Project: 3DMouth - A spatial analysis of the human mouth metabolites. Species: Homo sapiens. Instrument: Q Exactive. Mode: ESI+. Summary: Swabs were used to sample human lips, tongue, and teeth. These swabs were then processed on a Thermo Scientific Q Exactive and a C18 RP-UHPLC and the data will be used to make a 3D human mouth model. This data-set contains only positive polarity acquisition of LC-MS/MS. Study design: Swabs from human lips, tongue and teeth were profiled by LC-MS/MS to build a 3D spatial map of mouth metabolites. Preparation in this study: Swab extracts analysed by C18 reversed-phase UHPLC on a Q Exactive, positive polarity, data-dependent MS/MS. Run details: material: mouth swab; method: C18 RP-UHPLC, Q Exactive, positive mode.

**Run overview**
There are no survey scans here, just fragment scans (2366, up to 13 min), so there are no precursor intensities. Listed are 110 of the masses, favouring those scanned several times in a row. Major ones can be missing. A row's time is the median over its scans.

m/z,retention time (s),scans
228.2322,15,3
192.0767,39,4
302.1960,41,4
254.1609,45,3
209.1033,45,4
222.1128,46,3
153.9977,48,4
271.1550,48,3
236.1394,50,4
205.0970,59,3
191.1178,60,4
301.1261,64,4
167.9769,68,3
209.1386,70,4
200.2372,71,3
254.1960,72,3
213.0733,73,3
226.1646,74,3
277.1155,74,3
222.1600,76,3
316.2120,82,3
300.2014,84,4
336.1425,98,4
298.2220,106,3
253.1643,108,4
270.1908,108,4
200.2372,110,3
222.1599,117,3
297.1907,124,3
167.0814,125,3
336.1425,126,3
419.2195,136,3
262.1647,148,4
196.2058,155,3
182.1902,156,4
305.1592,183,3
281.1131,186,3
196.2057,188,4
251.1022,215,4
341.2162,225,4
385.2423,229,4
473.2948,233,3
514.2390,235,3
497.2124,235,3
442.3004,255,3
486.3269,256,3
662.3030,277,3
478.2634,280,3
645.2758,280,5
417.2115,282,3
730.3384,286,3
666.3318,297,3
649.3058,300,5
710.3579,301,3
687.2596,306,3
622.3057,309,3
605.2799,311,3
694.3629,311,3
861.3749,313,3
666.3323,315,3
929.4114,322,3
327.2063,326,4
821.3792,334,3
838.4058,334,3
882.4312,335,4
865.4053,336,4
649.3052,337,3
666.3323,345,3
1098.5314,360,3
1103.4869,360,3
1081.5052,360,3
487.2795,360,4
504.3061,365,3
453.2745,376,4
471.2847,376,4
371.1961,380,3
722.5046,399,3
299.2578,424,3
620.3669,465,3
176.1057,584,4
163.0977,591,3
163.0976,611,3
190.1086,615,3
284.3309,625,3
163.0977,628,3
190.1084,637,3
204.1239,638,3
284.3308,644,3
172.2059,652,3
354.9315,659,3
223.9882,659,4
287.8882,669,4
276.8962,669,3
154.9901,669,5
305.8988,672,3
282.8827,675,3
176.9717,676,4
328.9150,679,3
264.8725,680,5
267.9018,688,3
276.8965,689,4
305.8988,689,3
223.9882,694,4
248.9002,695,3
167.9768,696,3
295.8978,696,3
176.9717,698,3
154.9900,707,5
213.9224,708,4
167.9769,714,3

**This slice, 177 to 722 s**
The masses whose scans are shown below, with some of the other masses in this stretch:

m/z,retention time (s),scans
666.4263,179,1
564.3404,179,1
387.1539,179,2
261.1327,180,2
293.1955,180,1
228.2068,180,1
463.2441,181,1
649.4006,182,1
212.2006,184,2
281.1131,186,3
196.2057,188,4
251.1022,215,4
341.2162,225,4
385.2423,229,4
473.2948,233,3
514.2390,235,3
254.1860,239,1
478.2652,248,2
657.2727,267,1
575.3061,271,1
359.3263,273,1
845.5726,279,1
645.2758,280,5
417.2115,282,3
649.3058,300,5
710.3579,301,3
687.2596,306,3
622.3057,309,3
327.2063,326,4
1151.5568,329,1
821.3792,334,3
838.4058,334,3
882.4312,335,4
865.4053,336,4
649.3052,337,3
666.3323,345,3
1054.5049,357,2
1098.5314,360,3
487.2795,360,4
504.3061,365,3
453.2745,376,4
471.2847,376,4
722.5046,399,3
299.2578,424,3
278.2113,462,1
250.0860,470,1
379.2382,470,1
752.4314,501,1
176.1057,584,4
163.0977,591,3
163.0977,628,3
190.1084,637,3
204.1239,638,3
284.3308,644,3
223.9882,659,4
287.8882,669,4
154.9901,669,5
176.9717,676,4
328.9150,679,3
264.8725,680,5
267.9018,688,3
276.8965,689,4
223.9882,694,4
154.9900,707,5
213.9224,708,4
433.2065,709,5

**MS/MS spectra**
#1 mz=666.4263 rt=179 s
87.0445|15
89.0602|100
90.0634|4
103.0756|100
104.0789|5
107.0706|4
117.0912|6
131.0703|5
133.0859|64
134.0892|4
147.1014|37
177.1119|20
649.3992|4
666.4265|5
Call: Peaks explained: 103.0756 C5H11O2+, 89.0602 C4H9O2+. Likely COCCOCCOCCOCCOCCOCCOCCOCCOCCOCCOCCOCCOCCOCCO (C29H60O15, [M+NH4]+). Likely class: Organooxygen compounds.
Candidates for C29H60O15 [M+NH4]+, with the chance of each:
- COCCOCCOCCOCCOCCOCCOCCOCCOCCOCCOCCOCCOCCOCCO: 0.72
- none of these: 0.28

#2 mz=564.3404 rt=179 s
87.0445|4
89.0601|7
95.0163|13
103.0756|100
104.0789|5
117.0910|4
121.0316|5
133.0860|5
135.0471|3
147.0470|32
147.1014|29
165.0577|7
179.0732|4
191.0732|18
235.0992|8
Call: Peaks explained: 191.0732 C8H15O3S+, 147.1014 C7H15O3+, 147.0470 C6H11O2S+, 103.0756 C5H11O2+. Tentative composition C24H54NO11S+.

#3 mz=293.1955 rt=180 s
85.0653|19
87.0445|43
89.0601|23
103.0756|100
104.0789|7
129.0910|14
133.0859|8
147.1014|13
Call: Assigned ions: 147.1014 C7H15O3+, 129.0910 C7H13O2+, 103.0756 C5H11O2+, 89.0601 C4H9O2+, 87.0445 C4H7O2+, 85.0653 C5H9O+. C14H29O6+; most likely C14H28O6 as [M+H]+. No structure assigned.
Candidates for C14H28O6 [M+H]+, with the chance of each:
- C=CCOCCOCCOCCOCCOCCOC: 0.47
- 2,12-dimethyl-1,4,7,10,13,16-hexaoxacyclooctadecane, CC1COCCOCCOCC(C)OCCOCCO1: 0.03
- none of these: 0.50

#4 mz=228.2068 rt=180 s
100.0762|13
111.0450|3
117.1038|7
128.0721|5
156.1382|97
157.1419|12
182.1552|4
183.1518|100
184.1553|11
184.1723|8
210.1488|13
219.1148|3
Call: Fragment formulas: 156.1382 C9H18NO+, 100.0762 C5H10NO+. Tentative composition C12H26N3O+.

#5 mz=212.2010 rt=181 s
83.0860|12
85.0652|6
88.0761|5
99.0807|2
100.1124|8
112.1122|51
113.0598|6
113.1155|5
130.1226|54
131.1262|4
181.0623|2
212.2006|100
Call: Assigned ions: 130.1226 C7H16NO+, 112.1122 C7H14N+, 100.1124 C6H14N+, 88.0761 C4H10NO+, 85.0652 C5H9O+, 83.0860 C6H11+. C13H26NO+; most likely C13H25NO as [M+H]+. No structure assigned.

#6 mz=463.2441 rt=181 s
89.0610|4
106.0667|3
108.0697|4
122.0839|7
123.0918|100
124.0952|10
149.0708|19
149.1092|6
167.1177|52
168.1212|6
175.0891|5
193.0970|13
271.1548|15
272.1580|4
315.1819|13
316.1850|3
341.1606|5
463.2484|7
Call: Peaks explained: 193.0970 C10H13N2O2+, 167.1177 C9H15N2O+, 149.0708 C8H9N2O+, 123.0918 C7H11N2+. C25H31N6O3+; most likely C25H30N6O3 as [M+H]+. No structure assigned. Likely class: Benzene and substituted derivatives.

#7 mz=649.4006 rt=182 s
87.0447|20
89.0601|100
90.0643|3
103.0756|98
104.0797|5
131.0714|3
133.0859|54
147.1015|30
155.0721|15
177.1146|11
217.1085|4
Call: Comes out with scan 1, and together they fit one molecule, C29H60O15, as [M+NH4]+ there and [M+H]+ here. Fragments: 103.0756 C5H11O2+, 89.0601 C4H9O2+. Tentatively COCCOCCOCCOCCOCCOCCOCCOCCOCCOCCOCCOCCOCCOCCO or a related isomer (C29H60O15, [M+H]+).
Candidates for C29H60O15 [M+H]+, with the chance of each:
- COCCOCCOCCOCCOCCOCCOCCOCCOCCOCCOCCOCCOCCOCCO: 0.40
- none of these: 0.60

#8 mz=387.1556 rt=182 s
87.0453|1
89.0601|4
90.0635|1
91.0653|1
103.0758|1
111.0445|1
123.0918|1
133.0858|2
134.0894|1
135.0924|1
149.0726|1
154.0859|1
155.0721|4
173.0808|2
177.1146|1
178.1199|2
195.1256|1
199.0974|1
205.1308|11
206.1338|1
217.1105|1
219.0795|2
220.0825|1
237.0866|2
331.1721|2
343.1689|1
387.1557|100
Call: Tentative composition C18H24N2NaO6+. This ion alone may not settle the call.

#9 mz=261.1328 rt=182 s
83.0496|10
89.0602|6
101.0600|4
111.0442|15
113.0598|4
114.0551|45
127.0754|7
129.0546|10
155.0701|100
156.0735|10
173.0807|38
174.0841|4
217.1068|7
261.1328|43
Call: Fragment formulas: 173.0807 C8H13O4+, 129.0546 C6H9O3+, 111.0442 C6H7O2+. Tentatively 1,4,7,10-tetraoxacyclohexadecane-11,16-dione, O=C1CCCCC(=O)OCCOCCOCCO1 (C12H20O6, [M+H]+).
Candidates for C12H20O6 [M+H]+, with the chance of each:
- 1,4,7,10-tetraoxacyclohexadecane-11,16-dione, O=C1CCCCC(=O)OCCOCCOCCO1: 0.54
- none of these: 0.46

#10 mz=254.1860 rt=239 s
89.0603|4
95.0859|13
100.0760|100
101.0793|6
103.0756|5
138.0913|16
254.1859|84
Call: Tentative composition C13H24N3O2+.

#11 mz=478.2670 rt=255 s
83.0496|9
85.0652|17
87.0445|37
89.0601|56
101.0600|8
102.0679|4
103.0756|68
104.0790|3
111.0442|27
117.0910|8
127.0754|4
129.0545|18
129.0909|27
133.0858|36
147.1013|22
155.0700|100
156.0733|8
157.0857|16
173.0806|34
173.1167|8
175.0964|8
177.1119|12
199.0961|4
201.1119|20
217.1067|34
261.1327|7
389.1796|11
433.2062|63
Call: C22H40NO10+; most likely C22H36O10 as [M+NH4]+. No structure assigned. A better scan would help confirm this.

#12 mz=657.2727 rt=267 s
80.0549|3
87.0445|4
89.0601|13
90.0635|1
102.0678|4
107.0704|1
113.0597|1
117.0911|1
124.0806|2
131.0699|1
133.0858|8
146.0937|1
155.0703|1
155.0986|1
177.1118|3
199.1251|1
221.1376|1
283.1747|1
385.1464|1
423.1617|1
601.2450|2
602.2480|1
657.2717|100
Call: C29H46NaO15+; most likely C29H46O15 as [M+Na]+. No structure assigned. This ion alone may not settle the call.

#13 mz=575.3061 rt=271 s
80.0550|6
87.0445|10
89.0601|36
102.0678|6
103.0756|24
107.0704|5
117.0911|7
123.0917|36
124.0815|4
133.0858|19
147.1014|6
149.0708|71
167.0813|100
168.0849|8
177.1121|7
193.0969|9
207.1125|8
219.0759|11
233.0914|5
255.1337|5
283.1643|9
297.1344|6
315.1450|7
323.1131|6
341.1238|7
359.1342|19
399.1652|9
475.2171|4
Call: Fragment formulas: 359.1342 C17H19N4O5+, 219.0759 C11H11N2O3+, 167.0813 C8H11N2O2+, 149.0708 C8H9N2O+, 123.0917 C7H11N2+, 103.0756 C5H11O2+. C29H43N4O8+; most likely C29H42N4O8 as [M+H]+. No structure assigned.

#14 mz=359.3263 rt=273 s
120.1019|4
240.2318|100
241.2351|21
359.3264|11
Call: Likely CCCCCCCCCCCC(=O)NCCC[N+](C)(C)CC(O)CO or a close isomer (C20H43N2O3, [M]+). Likely class: Fatty Acyls.

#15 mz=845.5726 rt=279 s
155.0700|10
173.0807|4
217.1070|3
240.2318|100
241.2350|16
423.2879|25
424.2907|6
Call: Tentative composition C40H85N4O10S2+.

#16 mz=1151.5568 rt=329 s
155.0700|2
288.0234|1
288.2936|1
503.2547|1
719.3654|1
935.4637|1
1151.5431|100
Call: Tentative composition C52H88NaO26+. This ion alone may not settle the call.

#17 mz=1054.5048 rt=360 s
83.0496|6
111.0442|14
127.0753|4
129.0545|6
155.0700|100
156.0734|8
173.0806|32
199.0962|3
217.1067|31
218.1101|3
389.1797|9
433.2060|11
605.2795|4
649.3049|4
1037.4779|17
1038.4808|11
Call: Losses from the precursor: NH3 to 1037.4779. Tentative composition C48H80NO24+.

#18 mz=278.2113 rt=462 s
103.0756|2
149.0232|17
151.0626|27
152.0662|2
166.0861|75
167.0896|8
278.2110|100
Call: Likely 2-Ethylhexyl 4-(dimethylamino)benzoate, CCCCC(CC)COC(=O)c1ccc(N(C)C)cc1 (C17H27NO2, [M+H]+). Likely class: Benzene and substituted derivatives.
Candidates for C17H27NO2 [M+H]+, with the chance of each:
- 2-Ethylhexyl 4-(dimethylamino)benzoate, CCCCC(CC)COC(=O)c1ccc(N(C)C)cc1: 0.82
- octyl 4-(dimethylamino)benzoate, CCCCCCCCOC(=O)c1ccc(N(C)C)cc1: 0.08
- none of these: 0.10

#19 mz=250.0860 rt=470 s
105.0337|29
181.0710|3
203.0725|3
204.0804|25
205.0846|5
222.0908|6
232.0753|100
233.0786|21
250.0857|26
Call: Losses from the precursor: H2O to 232.0753, CH2O2 to 204.0804. Assigned ions: 232.0753 C16H10NO+, 105.0337 C7H5O+. Tentatively 2-Cyano-3,3-diphenylacrylic acid, N#CC(C(=O)O)=C(c1ccccc1)c1ccccc1 (C16H11NO2, [M+H]+).
Candidates for C16H11NO2 [M+H]+, with the chance of each:
- 2-Cyano-3,3-diphenylacrylic acid, N#CC(C(=O)O)=C(c1ccccc1)c1ccccc1: 0.67
- none of these: 0.33

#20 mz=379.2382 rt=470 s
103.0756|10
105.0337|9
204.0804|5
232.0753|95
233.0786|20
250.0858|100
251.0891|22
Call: Peaks explained: 250.0858 C16H12NO2+, 103.0756 C5H11O2+. Likely Octocrylene, CCCCC(CC)COC(=O)C(C#N)=C(c1ccccc1)c1ccccc1 (C24H27NO2, [M+NH4]+). Some main peaks are unassigned, so the spectrum may be mixed.

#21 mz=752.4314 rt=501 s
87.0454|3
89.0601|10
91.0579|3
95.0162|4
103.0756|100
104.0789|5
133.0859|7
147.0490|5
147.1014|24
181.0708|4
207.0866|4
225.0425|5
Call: Peaks explained: 147.1014 C7H15O3+, 103.0756 C5H11O2+, 89.0601 C4H9O2+. Tentative composition C32H66NO18+.

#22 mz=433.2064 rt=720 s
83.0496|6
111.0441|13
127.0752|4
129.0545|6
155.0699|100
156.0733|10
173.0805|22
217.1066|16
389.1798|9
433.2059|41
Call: Assigned ions: 389.1798 C18H29O9+, 217.1066 C10H17O5+, 173.0805 C8H13O4+, 111.0441 C6H7O2+. Tentatively 1,4,7,14,17,20-hexaoxacyclohexacosane-8,13,21,26-tetrone, O=C1CCCCC(=O)OCCOCCOC(=O)CCCCC(=O)OCCOCCO1 (C20H32O10, [M+H]+). Likely class: Carboxylic acids and derivatives.
Candidates for C20H32O10 [M+H]+, with the chance of each:
- 1,4,7,14,17,20-hexaoxacyclohexacosane-8,13,21,26-tetrone, O=C1CCCCC(=O)OCCOCCOC(=O)CCCCC(=O)OCCOCCO1: 0.67
- none of these: 0.33

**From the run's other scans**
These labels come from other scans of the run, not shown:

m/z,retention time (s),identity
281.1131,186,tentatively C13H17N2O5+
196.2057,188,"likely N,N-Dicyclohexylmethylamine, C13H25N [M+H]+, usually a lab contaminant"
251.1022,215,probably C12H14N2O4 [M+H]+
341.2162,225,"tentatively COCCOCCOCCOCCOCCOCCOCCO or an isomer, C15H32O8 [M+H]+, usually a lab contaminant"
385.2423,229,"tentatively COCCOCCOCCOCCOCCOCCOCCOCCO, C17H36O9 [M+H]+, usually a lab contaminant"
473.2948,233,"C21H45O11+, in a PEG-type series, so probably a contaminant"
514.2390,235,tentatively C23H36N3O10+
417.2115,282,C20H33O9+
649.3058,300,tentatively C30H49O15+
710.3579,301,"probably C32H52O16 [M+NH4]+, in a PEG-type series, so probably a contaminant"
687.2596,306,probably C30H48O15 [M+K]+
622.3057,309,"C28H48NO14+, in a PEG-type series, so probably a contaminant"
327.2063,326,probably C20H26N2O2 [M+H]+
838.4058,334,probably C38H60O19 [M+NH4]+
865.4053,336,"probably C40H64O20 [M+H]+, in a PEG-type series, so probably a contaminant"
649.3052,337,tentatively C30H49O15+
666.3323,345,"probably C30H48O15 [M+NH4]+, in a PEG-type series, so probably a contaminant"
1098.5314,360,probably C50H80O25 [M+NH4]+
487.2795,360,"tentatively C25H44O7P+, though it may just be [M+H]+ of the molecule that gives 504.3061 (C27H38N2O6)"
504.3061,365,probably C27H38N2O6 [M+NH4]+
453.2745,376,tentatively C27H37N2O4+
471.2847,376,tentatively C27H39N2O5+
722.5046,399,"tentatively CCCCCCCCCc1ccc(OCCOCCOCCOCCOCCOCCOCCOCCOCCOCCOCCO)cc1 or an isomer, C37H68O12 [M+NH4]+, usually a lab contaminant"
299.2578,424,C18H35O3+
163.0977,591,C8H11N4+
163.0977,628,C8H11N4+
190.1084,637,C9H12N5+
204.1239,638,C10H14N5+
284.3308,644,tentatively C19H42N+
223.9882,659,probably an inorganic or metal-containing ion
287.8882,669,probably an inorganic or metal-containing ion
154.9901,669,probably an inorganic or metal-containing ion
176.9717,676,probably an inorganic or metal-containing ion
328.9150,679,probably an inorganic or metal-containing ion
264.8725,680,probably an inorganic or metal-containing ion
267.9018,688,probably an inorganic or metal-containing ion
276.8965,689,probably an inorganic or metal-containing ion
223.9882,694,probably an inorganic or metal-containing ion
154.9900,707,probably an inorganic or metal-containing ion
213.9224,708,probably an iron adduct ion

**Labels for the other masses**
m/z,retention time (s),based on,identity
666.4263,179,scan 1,"likely COCCOCCOCCOCCOCCOCCOCCOCCOCCOCCOCCOCCOCCOCCO, C29H60O15 [M+NH4]+, usually a lab contaminant"
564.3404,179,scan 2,"tentatively C24H54NO11S+, in a PEG-type series, so probably a contaminant"
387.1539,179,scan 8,tentatively C18H24N2NaO6+
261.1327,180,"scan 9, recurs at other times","tentatively 1,4,7,10-tetraoxacyclohexadecane-11,16-dione, C12H20O6 [M+H]+, usually a lab contaminant (perhaps background, or a peak's tail)"
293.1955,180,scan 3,"probably C14H28O6 [M+H]+, in a PEG-type series, so probably a contaminant"
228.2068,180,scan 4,tentatively C12H26N3O+
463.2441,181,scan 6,probably C25H30N6O3 [M+H]+
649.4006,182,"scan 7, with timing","probably [M+H]+ of the molecule that gives 666.4263 (likely COCCOCCOCCOCCOCCOCCOCCOCCOCCOCCOCCOCCOCCOCCO), usually a lab contaminant"
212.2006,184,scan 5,probably C13H25NO [M+H]+
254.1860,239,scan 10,tentatively C13H24N3O2+
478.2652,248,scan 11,probably C22H36O10 [M+NH4]+
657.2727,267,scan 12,probably C29H46O15 [M+Na]+
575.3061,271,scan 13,probably C29H42N4O8 [M+H]+
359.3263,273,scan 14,"likely CCCCCCCCCCCC(=O)NCCC[N+](C)(C)CC(O)CO or an isomer, C20H43N2O3 [M]+, usually a lab contaminant"
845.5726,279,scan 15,tentatively C40H85N4O10S2+
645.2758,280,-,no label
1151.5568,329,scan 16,tentatively C52H88NaO26+
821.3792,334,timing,probably [M+H]+ of the molecule that gives 838.4058 (C38H60O19)
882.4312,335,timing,"probably [M+NH4]+ of the molecule that gives 865.4053 (C40H64O20), in a PEG-type series, so probably a contaminant"
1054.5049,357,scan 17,tentatively C48H80NO24+
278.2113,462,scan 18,"likely 2-Ethylhexyl 4-(dimethylamino)benzoate, C17H27NO2 [M+H]+"
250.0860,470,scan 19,"tentatively 2-Cyano-3,3-diphenylacrylic acid, C16H11NO2 [M+H]+"
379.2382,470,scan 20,"likely Octocrylene, C24H27NO2 [M+NH4]+ (the spectrum may be mixed), usually a lab contaminant"
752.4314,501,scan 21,tentatively C32H66NO18+
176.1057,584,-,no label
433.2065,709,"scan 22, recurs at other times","tentatively 1,4,7,14,17,20-hexaoxacyclohexacosane-8,13,21,26-tetrone, C20H32O10 [M+H]+, usually a lab contaminant (perhaps background, or a peak's tail)"

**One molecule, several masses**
- At 179 s, 2 masses probably come from one molecule, likely COCCOCCOCCOCCOCCOCCOCCOCCOCCOCCOCCOCCOCCOCCO (C29H60O15), usually a lab contaminant: 666.4263 [M+NH4]+ and 649.4006 [M+H]+.
- At 334 s, 2 masses probably come from one molecule, C38H60O19: 838.4058 [M+NH4]+ and 821.3792 [M+H]+.
- At 336 s, 2 masses probably come from one molecule, C40H64O20, in a PEG-type series, so probably a contaminant: 865.4053 [M+H]+ and 882.4312 [M+NH4]+.